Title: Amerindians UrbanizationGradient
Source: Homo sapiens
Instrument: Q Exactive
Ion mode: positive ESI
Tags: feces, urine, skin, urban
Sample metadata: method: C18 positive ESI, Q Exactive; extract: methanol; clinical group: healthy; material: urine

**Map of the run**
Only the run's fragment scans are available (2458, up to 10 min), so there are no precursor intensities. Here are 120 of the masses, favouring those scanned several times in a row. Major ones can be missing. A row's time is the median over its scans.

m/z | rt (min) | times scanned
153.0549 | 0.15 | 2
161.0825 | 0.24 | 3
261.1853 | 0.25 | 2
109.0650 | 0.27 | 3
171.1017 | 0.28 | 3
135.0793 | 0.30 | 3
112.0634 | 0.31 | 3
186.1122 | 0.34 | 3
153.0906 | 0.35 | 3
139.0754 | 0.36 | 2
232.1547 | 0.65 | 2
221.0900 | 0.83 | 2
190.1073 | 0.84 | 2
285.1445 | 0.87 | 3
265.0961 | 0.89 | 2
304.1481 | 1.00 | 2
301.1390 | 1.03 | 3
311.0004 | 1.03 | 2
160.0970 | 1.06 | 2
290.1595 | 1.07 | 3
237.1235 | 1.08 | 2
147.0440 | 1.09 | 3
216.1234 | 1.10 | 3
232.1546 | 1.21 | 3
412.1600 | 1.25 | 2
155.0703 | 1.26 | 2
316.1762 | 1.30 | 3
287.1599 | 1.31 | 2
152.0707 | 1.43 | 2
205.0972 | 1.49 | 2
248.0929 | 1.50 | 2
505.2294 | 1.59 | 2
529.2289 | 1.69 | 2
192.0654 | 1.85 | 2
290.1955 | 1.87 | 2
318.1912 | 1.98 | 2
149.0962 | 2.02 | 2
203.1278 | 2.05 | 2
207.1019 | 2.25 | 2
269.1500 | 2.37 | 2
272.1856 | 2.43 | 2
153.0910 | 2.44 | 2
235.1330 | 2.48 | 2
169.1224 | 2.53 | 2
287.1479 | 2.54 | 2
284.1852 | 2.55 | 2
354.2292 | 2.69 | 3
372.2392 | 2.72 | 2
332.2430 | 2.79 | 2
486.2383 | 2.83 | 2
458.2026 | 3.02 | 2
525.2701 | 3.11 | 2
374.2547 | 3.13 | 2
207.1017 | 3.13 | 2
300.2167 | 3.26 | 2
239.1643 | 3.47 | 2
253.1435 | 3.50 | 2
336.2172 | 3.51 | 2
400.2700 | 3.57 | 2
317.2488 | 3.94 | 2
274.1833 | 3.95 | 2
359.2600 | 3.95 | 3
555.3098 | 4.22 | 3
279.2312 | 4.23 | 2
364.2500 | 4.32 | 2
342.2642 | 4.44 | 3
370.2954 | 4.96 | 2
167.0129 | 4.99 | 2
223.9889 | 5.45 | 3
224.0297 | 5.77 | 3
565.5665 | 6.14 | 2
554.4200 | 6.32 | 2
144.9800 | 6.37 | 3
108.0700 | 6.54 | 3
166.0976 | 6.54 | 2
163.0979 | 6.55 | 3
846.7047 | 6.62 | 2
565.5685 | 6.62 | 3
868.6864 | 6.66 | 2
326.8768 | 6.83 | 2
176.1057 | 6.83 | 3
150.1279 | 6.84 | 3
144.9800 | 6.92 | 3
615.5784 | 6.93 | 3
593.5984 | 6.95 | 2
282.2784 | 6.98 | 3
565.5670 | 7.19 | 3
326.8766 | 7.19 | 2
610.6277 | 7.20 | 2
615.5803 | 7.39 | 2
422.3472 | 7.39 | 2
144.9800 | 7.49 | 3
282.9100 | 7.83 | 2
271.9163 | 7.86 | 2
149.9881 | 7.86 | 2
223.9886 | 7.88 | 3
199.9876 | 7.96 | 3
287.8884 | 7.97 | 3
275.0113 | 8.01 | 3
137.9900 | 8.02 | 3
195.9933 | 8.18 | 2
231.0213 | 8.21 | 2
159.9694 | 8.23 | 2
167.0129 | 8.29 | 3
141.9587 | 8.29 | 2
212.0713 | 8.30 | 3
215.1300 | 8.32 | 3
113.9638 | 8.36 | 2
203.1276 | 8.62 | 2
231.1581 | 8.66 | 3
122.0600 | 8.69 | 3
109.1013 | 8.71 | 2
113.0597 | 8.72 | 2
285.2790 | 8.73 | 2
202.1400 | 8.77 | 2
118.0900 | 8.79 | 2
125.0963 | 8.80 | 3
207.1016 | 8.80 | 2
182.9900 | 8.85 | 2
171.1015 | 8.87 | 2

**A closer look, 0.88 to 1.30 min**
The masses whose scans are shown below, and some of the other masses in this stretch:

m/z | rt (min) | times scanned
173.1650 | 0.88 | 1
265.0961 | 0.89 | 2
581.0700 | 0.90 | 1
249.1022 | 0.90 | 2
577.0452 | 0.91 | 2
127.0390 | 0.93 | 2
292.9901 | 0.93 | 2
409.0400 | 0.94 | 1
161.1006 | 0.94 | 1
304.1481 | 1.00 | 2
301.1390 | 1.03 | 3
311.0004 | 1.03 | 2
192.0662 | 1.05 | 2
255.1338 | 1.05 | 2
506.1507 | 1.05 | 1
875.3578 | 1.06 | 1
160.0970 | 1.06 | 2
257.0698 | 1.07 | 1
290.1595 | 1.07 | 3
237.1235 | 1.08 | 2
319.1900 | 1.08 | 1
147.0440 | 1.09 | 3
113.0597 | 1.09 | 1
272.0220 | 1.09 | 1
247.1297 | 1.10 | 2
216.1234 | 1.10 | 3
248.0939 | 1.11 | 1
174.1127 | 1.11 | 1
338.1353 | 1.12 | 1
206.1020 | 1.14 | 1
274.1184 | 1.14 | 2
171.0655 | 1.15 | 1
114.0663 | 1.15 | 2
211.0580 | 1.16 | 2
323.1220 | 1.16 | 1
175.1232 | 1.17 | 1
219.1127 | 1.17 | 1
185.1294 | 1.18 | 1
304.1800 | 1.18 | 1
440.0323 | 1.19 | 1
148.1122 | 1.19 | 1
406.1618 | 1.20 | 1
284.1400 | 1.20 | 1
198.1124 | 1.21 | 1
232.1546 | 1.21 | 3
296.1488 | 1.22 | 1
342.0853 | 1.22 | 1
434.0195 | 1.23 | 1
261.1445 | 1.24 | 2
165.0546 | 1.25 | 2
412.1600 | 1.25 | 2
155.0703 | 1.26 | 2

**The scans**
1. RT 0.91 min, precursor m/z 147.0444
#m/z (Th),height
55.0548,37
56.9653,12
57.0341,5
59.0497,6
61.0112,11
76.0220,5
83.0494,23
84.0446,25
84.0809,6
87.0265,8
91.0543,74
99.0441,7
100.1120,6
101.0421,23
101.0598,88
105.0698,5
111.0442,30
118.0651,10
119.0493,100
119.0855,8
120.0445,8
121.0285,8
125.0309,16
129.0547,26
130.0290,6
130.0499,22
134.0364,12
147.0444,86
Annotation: The ion is C9H7O2+.

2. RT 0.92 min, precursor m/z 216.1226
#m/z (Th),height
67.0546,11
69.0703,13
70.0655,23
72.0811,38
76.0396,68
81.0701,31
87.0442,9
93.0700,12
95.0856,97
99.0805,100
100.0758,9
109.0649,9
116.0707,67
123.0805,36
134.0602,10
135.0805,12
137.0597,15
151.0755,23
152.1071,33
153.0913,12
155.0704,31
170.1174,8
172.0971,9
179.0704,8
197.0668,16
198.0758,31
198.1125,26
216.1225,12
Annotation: Ion C10H18NO4+, likely [M+H]+ of C10H17NO4; structure open. Confidence 0.93. Likely class: Carboxylic acids and derivatives.
Peaks:
216.1225 C10H18NO4+ (precursor)
198.1125 C10H16NO3+ (H2O lost)
172.0971 C8H14NO3+ (C2H4O lost)
170.1174 C9H16NO2+ (CH2O2 lost)
155.0704 C8H11O3+ (C2H7NO lost)
153.0913 C9H13O2+ (CH5NO2 lost)
152.1071 C9H14NO+ (CH2O2 + H2O lost)
151.0755 C9H11O2+
137.0597 C8H9O2+
135.0805 C9H11O+
134.0602 C8H8NO+
123.0805 C8H11O+ (C2H7NO3 lost)
116.0707 C5H10NO2+
109.0649 C7H9O+
100.0758 C5H10NO+
99.0805 C6H11O+
95.0856 C7H11+
93.0700 C7H9+
87.0442 C4H7O2+
81.0701 C6H9+
76.0396 C2H6NO2+
72.0811 C4H10N+
70.0655 C4H8N+
69.0703 C5H9+
67.0546 C5H7+

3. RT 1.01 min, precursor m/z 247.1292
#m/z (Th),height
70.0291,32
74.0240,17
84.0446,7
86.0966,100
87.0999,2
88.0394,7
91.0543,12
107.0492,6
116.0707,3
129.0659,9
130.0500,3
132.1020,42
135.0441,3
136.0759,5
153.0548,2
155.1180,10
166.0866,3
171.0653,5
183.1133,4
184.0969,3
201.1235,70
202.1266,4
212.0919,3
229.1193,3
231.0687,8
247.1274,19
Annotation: Ion C10H19N2O5+, likely [M+H]+ of C10H18N2O5; structure open. Confidence 0.97.
Peaks:
247.1274 C10H19N2O5+ (precursor)
201.1235 C9H17N2O3+ (CH2O2 lost)
183.1133 C9H15N2O2+ (CH2O2 + H2O lost)
171.0653 C8H11O4+ (C2H8N2O lost)
155.1180 C8H15N2O+ (C2H4O4 lost)
136.0759 C8H10NO+
132.1020 C6H14NO2+
129.0659 C5H9N2O2+
107.0492 C7H7O+
91.0543 C7H7+
88.0394 C3H6NO2+
86.0966 C5H12N+
84.0446 C4H6NO+
74.0240 C2H4NO2+
70.0291 C3H4NO+
Chance of each structure for C10H18N2O5 [M+H]+:
0.43 beta-Aspartylleucine, CC(C)CC(NC(=O)CC(N)C(=O)O)C(=O)O
0.03 Asp-Ile, CCC(C)C(NC(=O)C(N)CC(=O)O)C(=O)O
0.54 something else

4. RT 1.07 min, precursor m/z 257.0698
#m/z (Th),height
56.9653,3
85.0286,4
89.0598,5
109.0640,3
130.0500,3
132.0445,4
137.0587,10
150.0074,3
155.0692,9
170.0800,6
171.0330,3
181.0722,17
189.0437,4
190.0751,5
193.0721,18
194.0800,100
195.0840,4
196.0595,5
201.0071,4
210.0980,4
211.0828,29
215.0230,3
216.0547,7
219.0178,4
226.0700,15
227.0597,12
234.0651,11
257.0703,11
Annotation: [M+H]+ of C9H12N4O3S, probably 1,3-dimethyl-7-(methylsulfinylmethyl)purine-2,6-dione, Cn1c(=O)c2c(ncn2C[S+](C)[O-])n(C)c1=O. Confidence 0.70.
Peaks:
257.0703 C9H13N4O3S+ (precursor)
227.0597 C8H11N4O2S+ (CH2O lost)
211.0828 C8H11N4O3+ (CH2S lost)
194.0800 C8H10N4O2+•
193.0721 C8H9N4O2+ (piece *Cn1cnc2c1c(=O)n(C)c(=O)n2C)
181.0722 C7H9N4O2+ (piece *n1cnc2c1c(=O)n(C)c(=O)n2C)
137.0587 C6H7N3O+•
89.0598 C4H9O2+
Chance of each structure for C9H12N4O3S [M+H]+:
0.70 1,3-dimethyl-7-(methylsulfinylmethyl)purine-2,6-dione, Cn1c(=O)c2c(ncn2C[S+](C)[O-])n(C)c1=O
0.30 something else

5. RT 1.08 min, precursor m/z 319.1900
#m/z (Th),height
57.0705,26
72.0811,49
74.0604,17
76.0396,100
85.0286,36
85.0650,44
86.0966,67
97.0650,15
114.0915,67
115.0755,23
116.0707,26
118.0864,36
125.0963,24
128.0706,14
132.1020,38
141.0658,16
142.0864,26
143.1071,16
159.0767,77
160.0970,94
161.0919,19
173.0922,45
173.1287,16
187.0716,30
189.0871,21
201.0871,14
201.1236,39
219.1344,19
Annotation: The ion at 160.0970 would be the monomer if this is a proton-bound dimer. Low-mass fragments fit 143.1071 C8H15O2+, 141.0658 C6H9N2O2+, 118.0864 C5H12NO2+, 116.0707 C5H10NO2+, 86.0966 C5H12N+, 85.0286 C4H5O2+, 76.0396 C2H6NO2+, 74.0604 C3H8NO+, 72.0811 C4H10N+, 57.0705 C4H9+. Possible markers: 86.0966 (leucine or isoleucine immonium).

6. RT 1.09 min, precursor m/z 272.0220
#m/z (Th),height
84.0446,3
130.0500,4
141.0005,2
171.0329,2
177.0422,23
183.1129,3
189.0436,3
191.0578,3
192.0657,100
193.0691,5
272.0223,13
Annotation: Tentative composition C10H10NO6S+. Confidence 0.70.
Peaks:
272.0223 C10H10NO6S+ (precursor)
192.0657 C10H10NO3+ (SO3 lost)
177.0422 C9H7NO3+•

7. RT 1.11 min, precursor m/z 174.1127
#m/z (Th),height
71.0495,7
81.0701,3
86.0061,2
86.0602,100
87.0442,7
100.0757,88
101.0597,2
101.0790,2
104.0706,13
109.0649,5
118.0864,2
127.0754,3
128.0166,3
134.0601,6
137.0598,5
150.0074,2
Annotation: Level 3: related to the [M+H]+ ion of 3-hydroxybutyroyl 5-aminovaleric acid, CC(O)CC(=O)NCCCCC(=O)O, with -CH2O (-30.0106 Da). Ion C8H16NO3+, neutral C8H15NO3. Treat the relationship as a lead only.
Peaks:
118.0864 C5H12NO2+ (C3H4O lost)
109.0649 C7H9O+
104.0706 C4H10NO2+ (C4H6O lost)
101.0597 C5H9O2+ (C3H7NO lost)
100.0757 C5H10NO+ (C3H6O2 lost)
87.0442 C4H7O2+ (C4H9NO lost)
86.0602 C4H8NO+ (C4H8O2 lost)
71.0495 C4H7O+

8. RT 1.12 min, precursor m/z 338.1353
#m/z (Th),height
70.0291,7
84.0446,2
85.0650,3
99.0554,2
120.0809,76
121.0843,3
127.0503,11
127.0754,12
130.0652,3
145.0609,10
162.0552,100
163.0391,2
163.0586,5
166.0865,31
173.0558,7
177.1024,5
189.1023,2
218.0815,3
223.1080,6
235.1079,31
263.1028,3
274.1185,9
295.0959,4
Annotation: [M+H]+ of C15H19N3O6; a weak lead is Asp-Gly-Phe, NC(CC(=O)O)C(=O)NCC(=O)NC(Cc1ccccc1)C(=O)O or something close to it. Confidence 0.52.
Peaks:
274.1185 C14H16N3O3+ (CH2O2 + H2O lost)
235.1079 C12H15N2O3+
223.1080 C11H15N2O3+
177.1024 C10H13N2O+
173.0558 C6H9N2O4+
166.0865 C9H12NO2+
162.0552 C9H8NO2+
145.0609 C5H9N2O3+
127.0754 C7H11O2+
127.0503 C5H7N2O2+
120.0809 C8H10N+
70.0291 C3H4NO+
Chance of each structure for C15H19N3O6 [M+H]+:
0.14 Asp-Gly-Phe, NC(CC(=O)O)C(=O)NCC(=O)NC(Cc1ccccc1)C(=O)O
0.03 Gly-Asp-Phe, NCC(=O)NC(CC(=O)O)C(=O)NC(Cc1ccccc1)C(=O)O
0.83 something else

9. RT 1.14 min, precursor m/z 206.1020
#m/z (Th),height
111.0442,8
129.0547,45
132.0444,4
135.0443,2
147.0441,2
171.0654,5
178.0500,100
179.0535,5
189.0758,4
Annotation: Ion C8H16NO5+, likely [M+NH4]+ of C8H12O5; structure open.

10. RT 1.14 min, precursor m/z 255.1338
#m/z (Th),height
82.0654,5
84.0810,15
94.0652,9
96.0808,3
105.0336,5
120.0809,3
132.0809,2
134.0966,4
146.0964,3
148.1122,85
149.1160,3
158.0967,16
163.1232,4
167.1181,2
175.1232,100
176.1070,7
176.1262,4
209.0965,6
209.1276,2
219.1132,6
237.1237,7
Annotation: Tentatively pyrraline, NC(CCCCn1c(C=O)ccc1CO)C(=O)O (C12H18N2O4, [M+H]+). Confidence 0.70. Likely class: Carboxylic acids and derivatives.
Peaks:
237.1237 C12H17N2O3+ (H2O lost)
219.1132 C12H15N2O2+ (2 H2O lost)
176.1070 C11H14NO+ (CH5NO3 lost)
175.1232 C11H15N2+ (CH4O4 lost)
158.0967 C11H12N+
148.1122 C10H14N+
134.0966 C9H12N+
105.0336 C7H5O+
94.0652 C6H8N+
84.0810 C5H10N+
82.0654 C5H8N+
Chance of each structure for C12H18N2O4 [M+H]+:
0.70 pyrraline, NC(CCCCn1c(C=O)ccc1CO)C(=O)O
0.04 NC(CCCCc1cc(CO)[nH]c1C=O)C(=O)O
0.26 something else

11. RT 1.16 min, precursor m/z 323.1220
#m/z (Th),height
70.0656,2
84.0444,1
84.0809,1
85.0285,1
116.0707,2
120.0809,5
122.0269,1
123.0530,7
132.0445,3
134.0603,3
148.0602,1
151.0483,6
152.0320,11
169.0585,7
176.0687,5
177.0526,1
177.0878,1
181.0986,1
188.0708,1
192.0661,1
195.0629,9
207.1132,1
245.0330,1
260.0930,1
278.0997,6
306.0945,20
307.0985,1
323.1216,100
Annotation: Ion C13H20N2NaO6+, likely [M+Na]+ of C13H20N2O6; structure open. Confidence 0.95. Likely class: Carboxylic acids and derivatives.
Peaks:
323.1216 C13H20N2NaO6+ (precursor)
306.0945 C13H17NNaO6+ (NH3 lost)
278.0997 C12H17NNaO5+ (CH3NO lost)
207.1132 C11H15N2O2+
195.0629 C8H12NaO4+
192.0661 C10H10NO3+
188.0708 C11H10NO2+
177.0526 C8H10NaO3+
176.0687 C8H11NNaO2+
169.0585 C5H10N2NaO3+
152.0320 C5H7NNaO3+
151.0483 C5H8N2NaO2+
134.0603 C8H8NO+
132.0445 C8H6NO+
123.0530 C4H8N2NaO+
120.0809 C8H10N+
116.0707 C5H10NO2+
85.0285 C4H5O2+
84.0809 C5H10N+
70.0656 C4H8N+

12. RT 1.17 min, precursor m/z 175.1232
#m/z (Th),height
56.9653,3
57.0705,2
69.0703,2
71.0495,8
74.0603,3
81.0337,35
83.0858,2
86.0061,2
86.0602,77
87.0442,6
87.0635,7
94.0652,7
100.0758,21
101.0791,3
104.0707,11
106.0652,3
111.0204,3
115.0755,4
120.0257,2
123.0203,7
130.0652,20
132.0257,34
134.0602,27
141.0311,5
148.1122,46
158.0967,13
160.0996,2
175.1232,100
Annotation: Tentative composition C11H15N2+. This scan alone may not settle the call. Much of the strong signal is not assigned to this ion.

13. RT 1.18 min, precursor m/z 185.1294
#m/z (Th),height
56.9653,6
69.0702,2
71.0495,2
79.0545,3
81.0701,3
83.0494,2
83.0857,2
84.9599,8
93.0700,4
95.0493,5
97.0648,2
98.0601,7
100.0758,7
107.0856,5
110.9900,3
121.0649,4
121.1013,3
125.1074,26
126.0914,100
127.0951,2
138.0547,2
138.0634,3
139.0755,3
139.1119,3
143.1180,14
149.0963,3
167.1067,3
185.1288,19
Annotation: [M+H]+ of C9H16N2O2; a weak lead is N-[3-(2-oxopyrrolidin-1-yl)propyl]acetamide, CC(=O)NCCCN1CCCC1=O or something close to it. Confidence 0.52.
Peaks:
185.1288 C9H17N2O2+ (precursor)
143.1180 C7H15N2O+ (C2H2O lost)
126.0914 C7H12NO+ (C2H5NO lost)
125.1074 C7H13N2+ (C2H4O2 lost)
121.0649 C8H9O+
107.0856 C8H11+ (CH6N2O2 lost)
100.0758 C5H10NO+ (C4H7NO lost)
98.0601 C5H8NO+ (C4H9NO lost)
95.0493 C6H7O+ (C3H10N2O lost)
Chance of each structure for C9H16N2O2 [M+H]+:
0.43 N-[3-(2-oxopyrrolidin-1-yl)propyl]acetamide, CC(=O)NCCCN1CCCC1=O
0.57 something else

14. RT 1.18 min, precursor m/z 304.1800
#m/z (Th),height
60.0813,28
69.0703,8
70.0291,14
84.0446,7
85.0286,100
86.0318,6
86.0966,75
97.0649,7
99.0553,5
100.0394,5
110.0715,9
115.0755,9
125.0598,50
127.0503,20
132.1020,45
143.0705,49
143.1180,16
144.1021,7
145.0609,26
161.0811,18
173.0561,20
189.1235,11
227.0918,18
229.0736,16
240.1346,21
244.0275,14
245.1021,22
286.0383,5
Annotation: Low-mass fragments fit 127.0503 C5H7N2O2+, 100.0394 C4H6NO2+, 86.0966 C5H12N+, 85.0286 C4H5O2+, 84.0446 C4H6NO+, 70.0291 C3H4NO+, 69.0703 C5H9+, 60.0813 C3H10N+. Possible markers: 86.0966 (leucine or isoleucine immonium), 85.0286 (the acylcarnitine marker).

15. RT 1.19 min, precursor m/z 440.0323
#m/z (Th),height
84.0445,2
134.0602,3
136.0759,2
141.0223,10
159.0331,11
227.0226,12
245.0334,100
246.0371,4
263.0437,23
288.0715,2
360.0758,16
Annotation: Precursor loses SO3 to 360.0758.

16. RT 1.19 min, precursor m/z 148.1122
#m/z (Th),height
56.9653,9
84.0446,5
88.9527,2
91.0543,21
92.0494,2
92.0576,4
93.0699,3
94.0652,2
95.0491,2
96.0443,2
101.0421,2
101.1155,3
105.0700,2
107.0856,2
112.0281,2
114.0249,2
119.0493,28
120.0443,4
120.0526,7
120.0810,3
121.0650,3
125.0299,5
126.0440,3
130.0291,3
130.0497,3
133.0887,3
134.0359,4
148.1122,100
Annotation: Tentative composition C10H14N+. This scan alone may not settle the call.

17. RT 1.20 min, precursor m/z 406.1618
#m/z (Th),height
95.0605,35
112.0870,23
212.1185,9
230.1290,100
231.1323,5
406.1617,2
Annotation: Precursor loses C6H8O6 to 230.1290. Tentative formulas, best first: C19H24N3O7+, score 0.58. The first would be C19H23N3O7 as [M+H]+. Assuming C19H24N3O7+: assigned ions: 230.1290 C13H16N3O+, 212.1185 C13H14N3+, 112.0870 C5H10N3+, 95.0605 C5H7N2+.

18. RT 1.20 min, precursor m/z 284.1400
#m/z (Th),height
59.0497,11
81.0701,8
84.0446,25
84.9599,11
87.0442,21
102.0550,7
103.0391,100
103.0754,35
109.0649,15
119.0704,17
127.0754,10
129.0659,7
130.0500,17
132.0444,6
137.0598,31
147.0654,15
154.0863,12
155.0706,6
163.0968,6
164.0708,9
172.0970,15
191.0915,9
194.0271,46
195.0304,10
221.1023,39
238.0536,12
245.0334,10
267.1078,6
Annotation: Low-mass fragments fit 102.0550 C4H8NO2+, 87.0442 C4H7O2+, 84.0446 C4H6NO+, 81.0701 C6H9+, 59.0497 C3H7O+. Possible markers: 84.0446 (glutamate or glutamine fragment).

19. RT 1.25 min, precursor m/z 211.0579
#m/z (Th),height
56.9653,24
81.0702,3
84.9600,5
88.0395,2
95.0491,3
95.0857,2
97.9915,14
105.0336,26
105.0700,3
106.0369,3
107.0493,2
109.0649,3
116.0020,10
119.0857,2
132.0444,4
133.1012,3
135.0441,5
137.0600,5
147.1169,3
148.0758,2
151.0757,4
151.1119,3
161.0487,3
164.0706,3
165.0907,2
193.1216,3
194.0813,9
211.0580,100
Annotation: Appears at about the same time as scan 9, and together they fit one molecule, C8H12O5, as [M+NH4]+ there and [M+Na]+ here. The ion is then C8H12NaO5+.

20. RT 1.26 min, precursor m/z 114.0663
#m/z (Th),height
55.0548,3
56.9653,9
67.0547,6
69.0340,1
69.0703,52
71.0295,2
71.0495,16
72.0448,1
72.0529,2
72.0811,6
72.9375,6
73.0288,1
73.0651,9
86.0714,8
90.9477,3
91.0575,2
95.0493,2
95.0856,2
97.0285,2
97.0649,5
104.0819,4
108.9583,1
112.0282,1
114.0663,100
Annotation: Tentative composition C4H8N3O+. This scan alone may not settle the call.

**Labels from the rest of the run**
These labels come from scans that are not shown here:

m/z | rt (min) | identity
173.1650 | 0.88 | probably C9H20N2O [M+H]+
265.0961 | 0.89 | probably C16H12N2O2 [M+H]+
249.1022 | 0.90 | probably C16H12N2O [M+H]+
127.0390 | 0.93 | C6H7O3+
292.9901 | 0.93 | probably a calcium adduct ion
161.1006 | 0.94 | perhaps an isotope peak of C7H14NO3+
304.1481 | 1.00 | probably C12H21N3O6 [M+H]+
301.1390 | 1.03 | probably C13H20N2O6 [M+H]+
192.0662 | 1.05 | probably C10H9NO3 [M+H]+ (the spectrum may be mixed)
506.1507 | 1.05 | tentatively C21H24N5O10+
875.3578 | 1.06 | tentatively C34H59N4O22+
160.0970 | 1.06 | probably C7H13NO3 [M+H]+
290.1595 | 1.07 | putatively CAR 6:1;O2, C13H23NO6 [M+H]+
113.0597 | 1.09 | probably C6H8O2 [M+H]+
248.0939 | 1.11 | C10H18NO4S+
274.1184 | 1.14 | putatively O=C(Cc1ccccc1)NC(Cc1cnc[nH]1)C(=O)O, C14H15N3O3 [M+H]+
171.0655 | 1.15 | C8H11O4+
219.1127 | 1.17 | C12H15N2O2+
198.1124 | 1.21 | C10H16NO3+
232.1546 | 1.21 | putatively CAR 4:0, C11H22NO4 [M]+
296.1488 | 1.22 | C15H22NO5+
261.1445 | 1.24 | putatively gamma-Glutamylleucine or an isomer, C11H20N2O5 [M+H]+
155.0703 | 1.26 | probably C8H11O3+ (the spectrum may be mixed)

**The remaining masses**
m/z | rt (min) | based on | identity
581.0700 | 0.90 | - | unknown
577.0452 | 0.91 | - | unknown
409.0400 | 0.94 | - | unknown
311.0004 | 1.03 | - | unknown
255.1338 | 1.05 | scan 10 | tentatively pyrraline, C12H18N2O4 [M+H]+
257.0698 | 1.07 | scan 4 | likely 1,3-dimethyl-7-(methylsulfinylmethyl)purine-2,6-dione, C9H12N4O3S [M+H]+
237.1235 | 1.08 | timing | probably [M+H-H2O]+ of the molecule that gives 255.1338 (tentatively pyrraline)
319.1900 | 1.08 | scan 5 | unknown
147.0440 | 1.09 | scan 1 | probably C9H7O2+
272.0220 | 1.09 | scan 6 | tentatively C10H10NO6S+
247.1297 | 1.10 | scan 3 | probably C10H18N2O5 [M+H]+
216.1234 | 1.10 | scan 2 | probably C10H17NO4 [M+H]+
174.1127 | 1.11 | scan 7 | probably C8H15NO3 [M+H]+
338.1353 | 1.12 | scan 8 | tentatively Asp-Gly-Phe or an isomer, C15H19N3O6 [M+H]+
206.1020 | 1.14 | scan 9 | probably C8H12O5 [M+NH4]+
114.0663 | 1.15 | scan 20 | tentatively C4H8N3O+
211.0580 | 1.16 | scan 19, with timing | probably [M+Na]+ of the molecule that gives 206.1020 (C8H12O5)
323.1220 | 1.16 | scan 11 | probably C13H20N2O6 [M+Na]+
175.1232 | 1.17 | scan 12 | tentatively C11H15N2+ (the spectrum may be mixed)
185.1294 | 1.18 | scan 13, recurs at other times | tentatively N-[3-(2-oxopyrrolidin-1-yl)propyl]acetamide or an isomer, C9H16N2O2 [M+H]+ (perhaps background, or a peak's tail)
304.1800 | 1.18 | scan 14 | unknown
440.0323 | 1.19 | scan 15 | unknown
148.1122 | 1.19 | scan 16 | tentatively C10H14N+
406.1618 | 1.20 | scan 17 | unknown
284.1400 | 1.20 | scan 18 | unknown
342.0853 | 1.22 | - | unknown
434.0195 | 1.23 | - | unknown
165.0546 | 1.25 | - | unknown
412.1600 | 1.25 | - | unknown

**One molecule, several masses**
- At 1.05 min, 2 masses probably come from one molecule, tentatively pyrraline (C12H18N2O4): 255.1338 [M+H]+ and 237.1235 [M+H-H2O]+.
- At 1.14 min, 2 masses probably come from one molecule, C8H12O5: 206.1020 [M+NH4]+ and 211.0580 [M+Na]+.